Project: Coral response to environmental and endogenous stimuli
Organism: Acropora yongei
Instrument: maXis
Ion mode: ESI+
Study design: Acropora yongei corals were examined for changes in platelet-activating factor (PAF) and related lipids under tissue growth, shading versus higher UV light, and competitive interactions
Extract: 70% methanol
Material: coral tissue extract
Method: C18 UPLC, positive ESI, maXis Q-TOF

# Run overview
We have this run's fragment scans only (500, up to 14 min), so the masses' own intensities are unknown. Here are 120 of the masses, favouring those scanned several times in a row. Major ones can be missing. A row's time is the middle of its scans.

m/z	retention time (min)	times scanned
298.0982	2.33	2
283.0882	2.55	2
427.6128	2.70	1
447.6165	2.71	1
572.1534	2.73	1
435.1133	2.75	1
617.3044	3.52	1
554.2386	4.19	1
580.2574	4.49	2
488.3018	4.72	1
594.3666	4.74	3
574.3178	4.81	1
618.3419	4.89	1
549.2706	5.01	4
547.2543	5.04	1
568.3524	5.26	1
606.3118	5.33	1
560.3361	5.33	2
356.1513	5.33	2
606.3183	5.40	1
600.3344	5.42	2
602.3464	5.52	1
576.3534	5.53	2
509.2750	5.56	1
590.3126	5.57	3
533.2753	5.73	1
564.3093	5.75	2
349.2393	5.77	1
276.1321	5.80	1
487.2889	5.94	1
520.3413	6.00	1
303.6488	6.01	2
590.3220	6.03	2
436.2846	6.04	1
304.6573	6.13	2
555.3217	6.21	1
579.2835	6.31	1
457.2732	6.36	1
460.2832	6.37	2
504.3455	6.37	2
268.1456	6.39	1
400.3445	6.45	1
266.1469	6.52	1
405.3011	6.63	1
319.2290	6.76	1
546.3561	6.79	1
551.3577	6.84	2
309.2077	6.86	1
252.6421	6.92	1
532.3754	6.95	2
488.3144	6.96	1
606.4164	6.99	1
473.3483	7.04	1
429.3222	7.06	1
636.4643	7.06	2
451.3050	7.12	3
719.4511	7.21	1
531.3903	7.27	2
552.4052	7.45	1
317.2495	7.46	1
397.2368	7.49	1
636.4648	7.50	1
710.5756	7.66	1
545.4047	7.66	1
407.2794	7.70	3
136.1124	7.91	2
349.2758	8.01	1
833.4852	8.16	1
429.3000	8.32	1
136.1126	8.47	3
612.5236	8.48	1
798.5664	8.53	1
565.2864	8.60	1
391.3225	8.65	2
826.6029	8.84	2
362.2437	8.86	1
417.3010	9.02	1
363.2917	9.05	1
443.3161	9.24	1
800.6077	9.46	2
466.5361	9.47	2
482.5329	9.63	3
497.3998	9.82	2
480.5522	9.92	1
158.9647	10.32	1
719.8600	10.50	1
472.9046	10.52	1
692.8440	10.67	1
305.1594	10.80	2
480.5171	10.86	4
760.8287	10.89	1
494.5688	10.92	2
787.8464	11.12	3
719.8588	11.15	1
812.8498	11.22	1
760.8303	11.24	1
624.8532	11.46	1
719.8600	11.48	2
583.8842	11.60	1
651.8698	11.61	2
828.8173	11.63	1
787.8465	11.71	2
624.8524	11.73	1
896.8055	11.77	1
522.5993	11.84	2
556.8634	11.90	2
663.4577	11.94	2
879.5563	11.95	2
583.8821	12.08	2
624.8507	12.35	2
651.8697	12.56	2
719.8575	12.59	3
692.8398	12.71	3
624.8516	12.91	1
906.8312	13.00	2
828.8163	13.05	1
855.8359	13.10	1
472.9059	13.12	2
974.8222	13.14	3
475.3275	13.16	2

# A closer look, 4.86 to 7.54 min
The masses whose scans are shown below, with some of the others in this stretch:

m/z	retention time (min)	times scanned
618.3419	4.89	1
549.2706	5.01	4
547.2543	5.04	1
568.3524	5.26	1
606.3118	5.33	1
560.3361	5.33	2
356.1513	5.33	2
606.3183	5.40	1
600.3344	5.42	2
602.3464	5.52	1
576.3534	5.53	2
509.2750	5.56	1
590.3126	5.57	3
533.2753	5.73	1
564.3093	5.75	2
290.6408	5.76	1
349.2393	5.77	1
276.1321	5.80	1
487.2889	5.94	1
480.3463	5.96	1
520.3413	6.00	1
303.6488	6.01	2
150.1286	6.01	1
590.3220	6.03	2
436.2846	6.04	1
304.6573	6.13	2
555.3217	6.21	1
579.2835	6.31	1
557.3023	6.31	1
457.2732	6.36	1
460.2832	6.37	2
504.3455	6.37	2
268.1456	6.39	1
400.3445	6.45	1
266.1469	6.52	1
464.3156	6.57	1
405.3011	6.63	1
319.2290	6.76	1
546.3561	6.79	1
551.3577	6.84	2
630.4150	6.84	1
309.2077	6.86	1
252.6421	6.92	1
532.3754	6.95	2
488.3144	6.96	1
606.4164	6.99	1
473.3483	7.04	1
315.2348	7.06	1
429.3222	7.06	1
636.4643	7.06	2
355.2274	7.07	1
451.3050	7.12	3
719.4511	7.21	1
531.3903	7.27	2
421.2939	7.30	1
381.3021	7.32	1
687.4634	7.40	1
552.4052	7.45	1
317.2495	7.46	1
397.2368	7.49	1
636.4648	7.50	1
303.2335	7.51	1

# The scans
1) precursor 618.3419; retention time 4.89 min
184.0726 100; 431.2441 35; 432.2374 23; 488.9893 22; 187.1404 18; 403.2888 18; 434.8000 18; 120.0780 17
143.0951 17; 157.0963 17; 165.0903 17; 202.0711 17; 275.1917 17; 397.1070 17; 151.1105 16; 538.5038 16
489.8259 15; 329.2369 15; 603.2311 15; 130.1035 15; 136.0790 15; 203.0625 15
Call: Tentative composition C30H53NO10P+. (p = 0.57).
Assigned peaks:
- 432.2374 C17H39NO9P+ (loss of C13H14O)
- 202.0711 C8H12NO5+
- 184.0726 C5H15NO4P+
- 165.0903 C10H13O2+
- 151.1105 C10H15O+

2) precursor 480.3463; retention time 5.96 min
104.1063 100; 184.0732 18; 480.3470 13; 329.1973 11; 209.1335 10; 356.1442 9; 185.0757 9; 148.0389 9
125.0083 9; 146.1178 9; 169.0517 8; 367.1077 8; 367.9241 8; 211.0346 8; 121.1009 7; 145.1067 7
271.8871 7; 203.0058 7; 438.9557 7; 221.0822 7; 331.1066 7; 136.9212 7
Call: A weak lead: LPC O-16:1, C24H50NO6P, [M+H]+. (p = 0.57).
Assigned peaks:
- 480.3470 precursor
- 211.0346 C6H12O6P+
- 209.1335 C16H17+
- 184.0732 C5H15NO4P+
- 148.0389 C8H6NO2+
- 146.1178 C7H16NO2+
- 121.1009 C9H13+
- 104.1063 C5H14NO+

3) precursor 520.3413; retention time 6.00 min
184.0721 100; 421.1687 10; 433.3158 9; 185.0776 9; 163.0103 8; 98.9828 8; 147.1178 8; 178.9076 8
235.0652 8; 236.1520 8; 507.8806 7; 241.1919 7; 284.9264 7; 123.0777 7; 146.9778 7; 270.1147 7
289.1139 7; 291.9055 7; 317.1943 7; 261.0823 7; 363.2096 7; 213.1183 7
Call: A weak lead: LPC 18:2, C26H50NO7P, [M+H]+. (p = 0.57).
Assigned peaks:
- 184.0721 C5H15NO4P+
- 147.1178 C11H15+
- 98.9828 H4O4P+

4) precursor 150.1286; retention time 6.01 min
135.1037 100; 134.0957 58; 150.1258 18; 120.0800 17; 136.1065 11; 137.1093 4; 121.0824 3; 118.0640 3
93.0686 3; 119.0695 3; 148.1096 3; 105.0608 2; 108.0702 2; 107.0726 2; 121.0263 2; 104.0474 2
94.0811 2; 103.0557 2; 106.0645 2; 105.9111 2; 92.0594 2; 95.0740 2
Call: Ion formula C10H16N+; adduct and structure open. This scan alone may not settle the call. (p = 0.93).
Assigned peaks:
- 150.1258 precursor
- 134.0957 C9H12N+ (loss of CH4)
- 120.0800 C8H10N+ (loss of C2H6)

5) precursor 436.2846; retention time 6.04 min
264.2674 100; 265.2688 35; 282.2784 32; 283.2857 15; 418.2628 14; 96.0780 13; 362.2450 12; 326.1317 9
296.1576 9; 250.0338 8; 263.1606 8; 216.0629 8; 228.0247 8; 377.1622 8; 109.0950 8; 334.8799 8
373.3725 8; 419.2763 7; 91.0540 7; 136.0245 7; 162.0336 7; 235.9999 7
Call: Tentative composition C21H43NO6P+. This scan alone may not settle the call. (p = 0.81).
Assigned peaks:
- 362.2450 C18H37NO4P+ (loss of C3H6O2)
- 282.2784 C18H36NO+ (loss of C3H7O5P)
- 264.2674 C18H34N+ (loss of C3H9O6P)
- 91.0540 C7H7+

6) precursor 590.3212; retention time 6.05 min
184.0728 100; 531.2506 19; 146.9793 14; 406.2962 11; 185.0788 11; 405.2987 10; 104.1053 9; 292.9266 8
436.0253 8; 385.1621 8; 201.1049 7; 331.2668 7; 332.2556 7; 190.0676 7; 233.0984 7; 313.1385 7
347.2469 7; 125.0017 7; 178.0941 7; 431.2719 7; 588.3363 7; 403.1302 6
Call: Ion formula C30H50NNaO7P+; adduct and structure open. This scan alone may not settle the call. (p = 0.91).
Assigned peaks:
- 531.2506 C27H41NaO7P+ (loss of C3H9N)
- 403.1302 C19H25NaO6P+ (loss of C11H25NO)
- 331.2668 C22H35O2+
- 104.1053 C5H14NO+

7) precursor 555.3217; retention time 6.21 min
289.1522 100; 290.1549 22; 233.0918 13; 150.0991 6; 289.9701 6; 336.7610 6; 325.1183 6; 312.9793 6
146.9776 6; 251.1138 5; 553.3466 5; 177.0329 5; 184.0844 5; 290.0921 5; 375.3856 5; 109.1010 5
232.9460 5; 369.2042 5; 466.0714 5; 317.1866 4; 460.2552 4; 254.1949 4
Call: Ion formula C24H54NaO8P2+; adduct and structure open. This scan alone may not settle the call. (p = 0.92).
Assigned peaks:
- 325.1183 C9H27O8P2+
- 317.1866 C14H31NaO4P+
- 289.1522 C12H27NaO4P+
- 109.1010 C8H13+

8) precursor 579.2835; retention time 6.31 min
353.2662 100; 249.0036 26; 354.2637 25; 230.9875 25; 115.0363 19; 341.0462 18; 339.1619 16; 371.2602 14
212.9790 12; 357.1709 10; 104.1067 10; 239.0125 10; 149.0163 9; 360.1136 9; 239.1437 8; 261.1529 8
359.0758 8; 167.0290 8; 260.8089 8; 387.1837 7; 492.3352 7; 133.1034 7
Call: A weak lead: SQMG 16:0, C25H48O11S, [M+Na]+. This scan alone may not settle the call. (p = 0.69).
Assigned peaks:
- 357.1709 C16H30NaO5S+
- 261.1529 C13H25O3S+
- 133.1034 C7H17S+
- 115.0363 C3H8NaO3+

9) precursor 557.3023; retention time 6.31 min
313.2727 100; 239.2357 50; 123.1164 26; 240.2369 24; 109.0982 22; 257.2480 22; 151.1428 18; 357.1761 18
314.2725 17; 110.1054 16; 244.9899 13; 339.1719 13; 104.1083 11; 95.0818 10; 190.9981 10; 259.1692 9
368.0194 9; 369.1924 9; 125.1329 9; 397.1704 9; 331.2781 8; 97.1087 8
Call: Comes out with scan 8, and together they fit one molecule, C25H48O11S, as [M+Na]+ there and [M+H]+ here. A weak lead: SQMG 16:0, C25H48O11S, [M+H]+. (p = 0.54).
Assigned peaks:
- 397.1704 C16H29O11+ (loss of C9H20S)
- 369.1924 C16H33O7S+ (loss of C9H16O4)
- 357.1761 C14H29O10+
- 313.2727 C19H37O3+
- 259.1692 C17H23O2+
- 257.2480 C16H33O2+
- 239.2357 C16H31O+
- 125.1329 C9H17+
- 123.1164 C9H15+

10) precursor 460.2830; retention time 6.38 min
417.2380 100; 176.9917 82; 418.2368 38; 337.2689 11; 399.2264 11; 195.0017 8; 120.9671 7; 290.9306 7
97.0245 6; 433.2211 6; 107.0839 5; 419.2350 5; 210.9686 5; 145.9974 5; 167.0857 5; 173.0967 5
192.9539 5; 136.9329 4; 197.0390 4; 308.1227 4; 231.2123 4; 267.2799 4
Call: A weak lead: LPE O-16:1, C21H44NO6P, [M+Na]+. (p = 0.59).
Assigned peaks:
- 418.2368 C18H38NNaO6P+ (loss of C3H6)
- 417.2380 C19H39NaO6P+ (loss of C2H5N)
- 399.2264 C19H37NaO5P+ (loss of C2H7NO)
- 337.2689 C19H38NaO3+ (loss of C2H6NO3P)
- 231.2123 C17H27+
- 195.0017 C3H9NaO6P+
- 176.9917 C3H7NaO5P+
- 173.0967 C12H13O+
- 167.0857 C13H11+
- 145.9974 C2H6NNaO3P+
- 120.9671 C2H2O4P+
- 97.0245 C3H6NaO2+

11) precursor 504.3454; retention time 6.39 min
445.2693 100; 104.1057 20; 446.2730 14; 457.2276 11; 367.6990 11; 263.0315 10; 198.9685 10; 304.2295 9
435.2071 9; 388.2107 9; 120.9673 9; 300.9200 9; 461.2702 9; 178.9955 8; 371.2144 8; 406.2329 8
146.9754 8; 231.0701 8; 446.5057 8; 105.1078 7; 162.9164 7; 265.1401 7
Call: A weak lead: LPC O-16:0, C24H52NO6P, [M+Na]+. This scan alone may not settle the call. (p = 0.52).
Assigned peaks:
- 445.2693 C21H43NaO6P+ (loss of C3H9N)
- 406.2329 C17H38NNaO6P+ (loss of C7H14)
- 120.9673 C2H2O4P+
- 104.1057 C5H14NO+

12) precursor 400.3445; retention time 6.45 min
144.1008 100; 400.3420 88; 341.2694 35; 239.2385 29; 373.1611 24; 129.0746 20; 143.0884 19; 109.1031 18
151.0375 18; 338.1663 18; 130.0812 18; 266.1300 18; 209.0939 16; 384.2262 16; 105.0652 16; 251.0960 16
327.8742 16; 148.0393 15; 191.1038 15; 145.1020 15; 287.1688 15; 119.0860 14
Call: Tentative composition C23H46NO4+. Much of the strong signal is not assigned to this ion.

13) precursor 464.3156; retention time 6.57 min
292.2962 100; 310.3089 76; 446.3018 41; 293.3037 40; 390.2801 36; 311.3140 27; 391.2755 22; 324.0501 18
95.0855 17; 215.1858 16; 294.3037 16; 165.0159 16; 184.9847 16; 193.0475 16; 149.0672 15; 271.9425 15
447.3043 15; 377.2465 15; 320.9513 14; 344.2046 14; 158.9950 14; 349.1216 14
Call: Tentative composition C23H47NO6P+.

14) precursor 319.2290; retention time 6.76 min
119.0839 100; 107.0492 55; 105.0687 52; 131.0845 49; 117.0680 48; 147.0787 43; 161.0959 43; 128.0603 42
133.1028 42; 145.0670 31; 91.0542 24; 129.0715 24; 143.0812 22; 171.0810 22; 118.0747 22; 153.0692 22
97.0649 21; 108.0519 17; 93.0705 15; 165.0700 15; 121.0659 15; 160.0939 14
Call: Tentative composition C20H31O3+. (p = 0.85).
Assigned peaks:
- 171.0810 C12H11O+
- 165.0700 C13H9+
- 161.0959 C11H13O+ (loss of C9H18O2)
- 153.0692 C12H9+
- 147.0787 C10H11O+ (loss of C10H20O2)
- 133.1028 C10H13+ (loss of C10H18O3)
- 131.0845 C10H11+ (loss of C10H20O3)
- 129.0715 C10H9+ (loss of C10H22O3)
- 121.0659 C8H9O+ (loss of C12H22O2)
- 119.0839 C9H11+
- 117.0680 C9H9+
- 107.0492 C7H7O+
- 105.0687 C8H9+
- 97.0649 C6H9O+
- 93.0705 C7H9+
- 91.0542 C7H7+

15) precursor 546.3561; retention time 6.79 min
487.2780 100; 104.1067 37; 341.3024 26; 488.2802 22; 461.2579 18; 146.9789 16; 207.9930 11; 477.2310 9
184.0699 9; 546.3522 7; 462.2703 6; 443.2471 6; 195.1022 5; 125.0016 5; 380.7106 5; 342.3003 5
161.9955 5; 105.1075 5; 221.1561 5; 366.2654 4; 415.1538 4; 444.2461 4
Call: A weak lead: LPC 18:0, C26H54NO7P, [M+Na]+. (p = 0.67).
Assigned peaks:
- 546.3522 precursor
- 487.2780 C23H45NaO7P+ (loss of C3H9N)
- 444.2461 C20H40NNaO6P+ (loss of C6H14O)
- 342.3003 C20H40NO3+
- 341.3024 C21H41O3+
- 221.1561 C14H21O2+
- 195.1022 C11H15O3+
- 161.9955 C4H5NO4P+
- 104.1067 C5H14NO+

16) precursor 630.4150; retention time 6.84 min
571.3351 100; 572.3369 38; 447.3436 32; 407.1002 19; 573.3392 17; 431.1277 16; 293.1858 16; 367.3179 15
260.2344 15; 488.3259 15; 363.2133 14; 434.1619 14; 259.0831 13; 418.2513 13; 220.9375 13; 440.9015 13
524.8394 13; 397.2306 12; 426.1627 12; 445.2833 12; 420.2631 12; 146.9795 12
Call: A weak lead: PC 23:0, C31H62NO8P, [M+Na]+. This ion alone may not settle the call. (p = 0.62).
Assigned peaks:
- 571.3351 C28H53NaO8P+ (loss of C3H9N)
- 397.2306 C18H38O7P+

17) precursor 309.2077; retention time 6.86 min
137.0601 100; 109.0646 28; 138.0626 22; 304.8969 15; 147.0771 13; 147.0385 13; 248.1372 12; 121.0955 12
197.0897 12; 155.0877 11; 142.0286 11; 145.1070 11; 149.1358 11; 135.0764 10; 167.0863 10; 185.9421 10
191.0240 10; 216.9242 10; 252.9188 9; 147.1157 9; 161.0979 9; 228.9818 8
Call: Tentative composition C18H29O4+. This scan alone may not settle the call. Much of the strong signal is not assigned to this ion.

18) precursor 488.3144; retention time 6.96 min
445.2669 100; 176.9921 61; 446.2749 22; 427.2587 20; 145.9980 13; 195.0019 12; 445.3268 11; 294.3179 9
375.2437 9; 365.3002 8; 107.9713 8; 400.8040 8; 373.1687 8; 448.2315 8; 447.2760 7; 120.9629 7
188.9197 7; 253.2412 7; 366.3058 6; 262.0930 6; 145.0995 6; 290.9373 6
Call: A weak lead: LPE O-18:1, C23H48NO6P, [M+Na]+. (p = 0.57).
Assigned peaks:
- 445.2669 C21H43NaO6P+ (loss of C2H5N)
- 427.2587 C21H41NaO5P+ (loss of C2H7NO)
- 365.3002 C21H42NaO3+ (loss of C2H6NO3P)
- 294.3179 C20H40N+ (loss of C3H8NaO6P)
- 195.0019 C3H9NaO6P+
- 176.9921 C3H7NaO5P+
- 145.9980 C2H6NNaO3P+

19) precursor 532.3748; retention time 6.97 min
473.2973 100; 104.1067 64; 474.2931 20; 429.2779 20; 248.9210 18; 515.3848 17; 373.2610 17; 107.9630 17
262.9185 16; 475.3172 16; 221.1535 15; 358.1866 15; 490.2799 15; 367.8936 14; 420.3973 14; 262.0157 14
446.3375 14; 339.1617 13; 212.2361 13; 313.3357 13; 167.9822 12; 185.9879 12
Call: Ion formula C26H56NNaO6P+; adduct and structure open. This scan alone may not settle the call.

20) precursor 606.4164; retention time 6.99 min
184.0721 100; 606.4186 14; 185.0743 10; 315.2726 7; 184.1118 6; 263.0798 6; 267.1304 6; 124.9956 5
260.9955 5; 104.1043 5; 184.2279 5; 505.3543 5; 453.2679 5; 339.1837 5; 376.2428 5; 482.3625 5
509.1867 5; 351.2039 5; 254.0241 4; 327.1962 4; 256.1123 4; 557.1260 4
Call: A weak lead: PC 23:1, C31H60NO8P, [M+H]+. (p = 0.64).
Assigned peaks:
- 606.4186 precursor
- 482.3625 C24H53NO6P+ (loss of C7H8O2)
- 184.0721 C5H15NO4P+

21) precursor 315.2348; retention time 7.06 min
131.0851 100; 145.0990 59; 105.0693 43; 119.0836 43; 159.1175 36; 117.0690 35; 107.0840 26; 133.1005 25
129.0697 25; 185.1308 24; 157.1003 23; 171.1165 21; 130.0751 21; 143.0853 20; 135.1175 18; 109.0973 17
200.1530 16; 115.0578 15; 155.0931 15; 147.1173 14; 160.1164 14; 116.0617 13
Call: Likely formula C21H30O2 ([M+H]+, ion C21H31O2+). (p = 0.72).
Assigned peaks:
- 185.1308 C14H17+ (loss of C7H14O2)
- 171.1165 C13H15+ (loss of C8H16O2)
- 159.1175 C12H15+ (loss of C9H16O2)
- 157.1003 C12H13+ (loss of C9H18O2)
- 147.1173 C11H15+ (loss of C10H16O2)
- 143.0853 C11H11+ (loss of C10H20O2)
- 135.1175 C10H15+ (loss of C11H16O2)
- 133.1005 C10H13+ (loss of C11H18O2)
- 131.0851 C10H11+ (loss of C11H20O2)
- 129.0697 C10H9+ (loss of C11H22O2)
- 119.0836 C9H11+ (loss of C12H20O2)
- 117.0690 C9H9+ (loss of C12H22O2)
- 107.0840 C8H11+
- 105.0693 C8H9+

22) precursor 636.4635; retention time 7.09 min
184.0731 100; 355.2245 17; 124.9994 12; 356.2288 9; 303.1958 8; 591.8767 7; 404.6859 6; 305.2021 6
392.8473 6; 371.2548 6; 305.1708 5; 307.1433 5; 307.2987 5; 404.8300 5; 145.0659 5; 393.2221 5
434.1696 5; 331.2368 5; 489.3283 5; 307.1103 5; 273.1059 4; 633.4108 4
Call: Probably PC 25:0, C33H66NO8P, as [M+H]+. (p = 0.74).
Assigned peaks:
- 371.2548 C17H40O6P+
- 355.2245 C16H36O6P+
- 331.2368 C18H36O3P+
- 307.2987 C21H39O+
- 307.1433 C17H24O3P+
- 303.1958 C19H27O3+
- 184.0731 C5H15NO4P+
- 145.0659 C10H9O+
- 124.9994 C2H6O4P+

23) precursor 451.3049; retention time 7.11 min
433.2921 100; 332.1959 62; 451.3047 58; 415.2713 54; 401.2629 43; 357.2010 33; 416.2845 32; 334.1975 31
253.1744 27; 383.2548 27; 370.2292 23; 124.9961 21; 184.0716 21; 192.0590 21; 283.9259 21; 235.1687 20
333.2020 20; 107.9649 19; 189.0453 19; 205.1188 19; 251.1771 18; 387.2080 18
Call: Tentative composition C24H44NaO6+. This scan alone may not settle the call. Much of the strong signal is not assigned to this ion.

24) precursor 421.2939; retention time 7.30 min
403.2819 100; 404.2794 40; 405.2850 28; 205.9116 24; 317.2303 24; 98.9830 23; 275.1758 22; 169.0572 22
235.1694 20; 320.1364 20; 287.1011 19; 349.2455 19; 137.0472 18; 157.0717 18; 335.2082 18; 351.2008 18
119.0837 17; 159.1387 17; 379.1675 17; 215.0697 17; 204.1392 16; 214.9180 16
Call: Tentative composition C25H41O5+. This scan alone may not settle the call. Much of the strong signal is not assigned to this ion.

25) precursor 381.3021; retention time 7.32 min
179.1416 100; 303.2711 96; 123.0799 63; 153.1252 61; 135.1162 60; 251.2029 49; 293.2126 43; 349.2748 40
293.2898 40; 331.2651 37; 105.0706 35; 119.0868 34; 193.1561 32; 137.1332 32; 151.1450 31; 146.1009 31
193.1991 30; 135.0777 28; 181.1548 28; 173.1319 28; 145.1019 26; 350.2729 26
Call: Tentative composition C23H41O4+. (p = 0.50).
Assigned peaks:
- 349.2748 C22H37O3+ (loss of CH4O)
- 331.2651 C22H35O2+
- 303.2711 C21H35O+ (loss of C2H6O3)
- 293.2126 C18H29O3+ (loss of C5H12O)
- 251.2029 C16H27O2+ (loss of C7H14O2)
- 179.1416 C12H19O+
- 173.1319 C13H17+
- 145.1019 C11H13+
- 137.1332 C10H17+
- 135.1162 C10H15+
- 123.0799 C8H11O+
- 119.0868 C9H11+
- 105.0706 C8H9+

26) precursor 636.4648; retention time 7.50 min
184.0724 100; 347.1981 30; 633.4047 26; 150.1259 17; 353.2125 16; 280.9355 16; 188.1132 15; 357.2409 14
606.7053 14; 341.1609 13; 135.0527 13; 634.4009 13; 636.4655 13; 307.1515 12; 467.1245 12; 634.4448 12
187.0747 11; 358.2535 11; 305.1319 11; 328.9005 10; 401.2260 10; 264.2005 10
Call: A weak lead: PC 25:0, C33H66NO8P, [M+H]+. (p = 0.63).
Assigned peaks:
- 636.4655 precursor
- 401.2260 C17H38O8P+
- 358.2535 C19H37NO3P+
- 357.2409 C16H38O6P+
- 353.2125 C16H34O6P+
- 184.0724 C5H15NO4P+
- 150.1259 C10H16N+

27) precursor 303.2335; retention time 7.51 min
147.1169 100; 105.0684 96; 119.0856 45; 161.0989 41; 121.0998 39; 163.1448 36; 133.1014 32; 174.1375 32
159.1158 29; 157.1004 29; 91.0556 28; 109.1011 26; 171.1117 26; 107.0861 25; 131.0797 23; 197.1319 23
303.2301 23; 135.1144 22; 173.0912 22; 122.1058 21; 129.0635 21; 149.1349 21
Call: Ion formula C20H31O2+; adduct and structure open. Much of the strong signal is not assigned to this ion.

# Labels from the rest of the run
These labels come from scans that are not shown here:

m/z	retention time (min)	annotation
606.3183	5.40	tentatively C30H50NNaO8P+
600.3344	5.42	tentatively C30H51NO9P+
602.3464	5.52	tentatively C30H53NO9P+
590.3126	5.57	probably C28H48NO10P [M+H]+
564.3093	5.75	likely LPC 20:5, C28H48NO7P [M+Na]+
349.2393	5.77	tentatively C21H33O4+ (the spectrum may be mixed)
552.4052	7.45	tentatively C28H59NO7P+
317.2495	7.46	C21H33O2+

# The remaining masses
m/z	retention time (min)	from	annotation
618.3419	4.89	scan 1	tentatively C30H53NO10P+
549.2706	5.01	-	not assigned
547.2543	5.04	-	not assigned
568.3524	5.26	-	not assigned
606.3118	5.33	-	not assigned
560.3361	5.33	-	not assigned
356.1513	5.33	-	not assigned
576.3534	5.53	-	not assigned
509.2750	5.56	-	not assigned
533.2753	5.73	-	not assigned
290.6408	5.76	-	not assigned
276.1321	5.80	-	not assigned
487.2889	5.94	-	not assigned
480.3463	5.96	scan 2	tentatively LPC O-16:1, C24H50NO6P [M+H]+
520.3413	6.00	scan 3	tentatively LPC 18:2, C26H50NO7P [M+H]+
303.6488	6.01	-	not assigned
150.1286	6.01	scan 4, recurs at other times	probably C10H16N+ (perhaps background, or a peak's tail)
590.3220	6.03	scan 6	probably C30H50NNaO7P+
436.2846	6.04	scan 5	tentatively C21H43NO6P+
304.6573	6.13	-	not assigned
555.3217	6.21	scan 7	probably C24H54NaO8P2+
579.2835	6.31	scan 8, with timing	probably [M+Na]+ of the molecule that gives 557.3023 (tentatively SQMG 16:0)
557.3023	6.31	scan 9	tentatively SQMG 16:0, C25H48O11S [M+H]+
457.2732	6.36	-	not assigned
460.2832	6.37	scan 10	tentatively LPE O-16:1, C21H44NO6P [M+Na]+
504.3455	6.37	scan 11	tentatively LPC O-16:0, C24H52NO6P [M+Na]+
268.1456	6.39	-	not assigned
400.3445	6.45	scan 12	tentatively C23H46NO4+ (the spectrum may be mixed)
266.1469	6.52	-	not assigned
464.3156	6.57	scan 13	tentatively C23H47NO6P+
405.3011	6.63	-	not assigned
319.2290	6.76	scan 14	tentatively C20H31O3+
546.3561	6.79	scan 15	tentatively LPC 18:0, C26H54NO7P [M+Na]+
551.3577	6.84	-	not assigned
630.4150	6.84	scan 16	tentatively PC 23:0, C31H62NO8P [M+Na]+
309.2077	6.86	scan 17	tentatively C18H29O4+ (the spectrum may be mixed)
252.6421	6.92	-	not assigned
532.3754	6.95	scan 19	probably C26H56NNaO6P+
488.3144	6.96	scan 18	tentatively LPE O-18:1, C23H48NO6P [M+Na]+
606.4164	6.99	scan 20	tentatively PC 23:1, C31H60NO8P [M+H]+
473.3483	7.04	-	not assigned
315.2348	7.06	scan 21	probably C21H30O2 [M+H]+
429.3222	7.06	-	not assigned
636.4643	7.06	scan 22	likely PC 25:0, C33H66NO8P [M+H]+
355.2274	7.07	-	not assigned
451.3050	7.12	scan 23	tentatively C24H44NaO6+ (the spectrum may be mixed)
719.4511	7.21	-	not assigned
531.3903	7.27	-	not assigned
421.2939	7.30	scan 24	tentatively C25H41O5+ (the spectrum may be mixed)
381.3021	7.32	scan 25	tentatively C23H41O4+
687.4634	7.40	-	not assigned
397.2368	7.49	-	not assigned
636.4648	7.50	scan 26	tentatively PC 25:0, C33H66NO8P [M+H]+
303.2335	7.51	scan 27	probably C20H31O2+ (the spectrum may be mixed)

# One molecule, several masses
- At 6.31 min, 2 masses probably come from one molecule, tentatively SQMG 16:0 (C25H48O11S): 557.3023 [M+H]+ and 579.2835 [M+Na]+.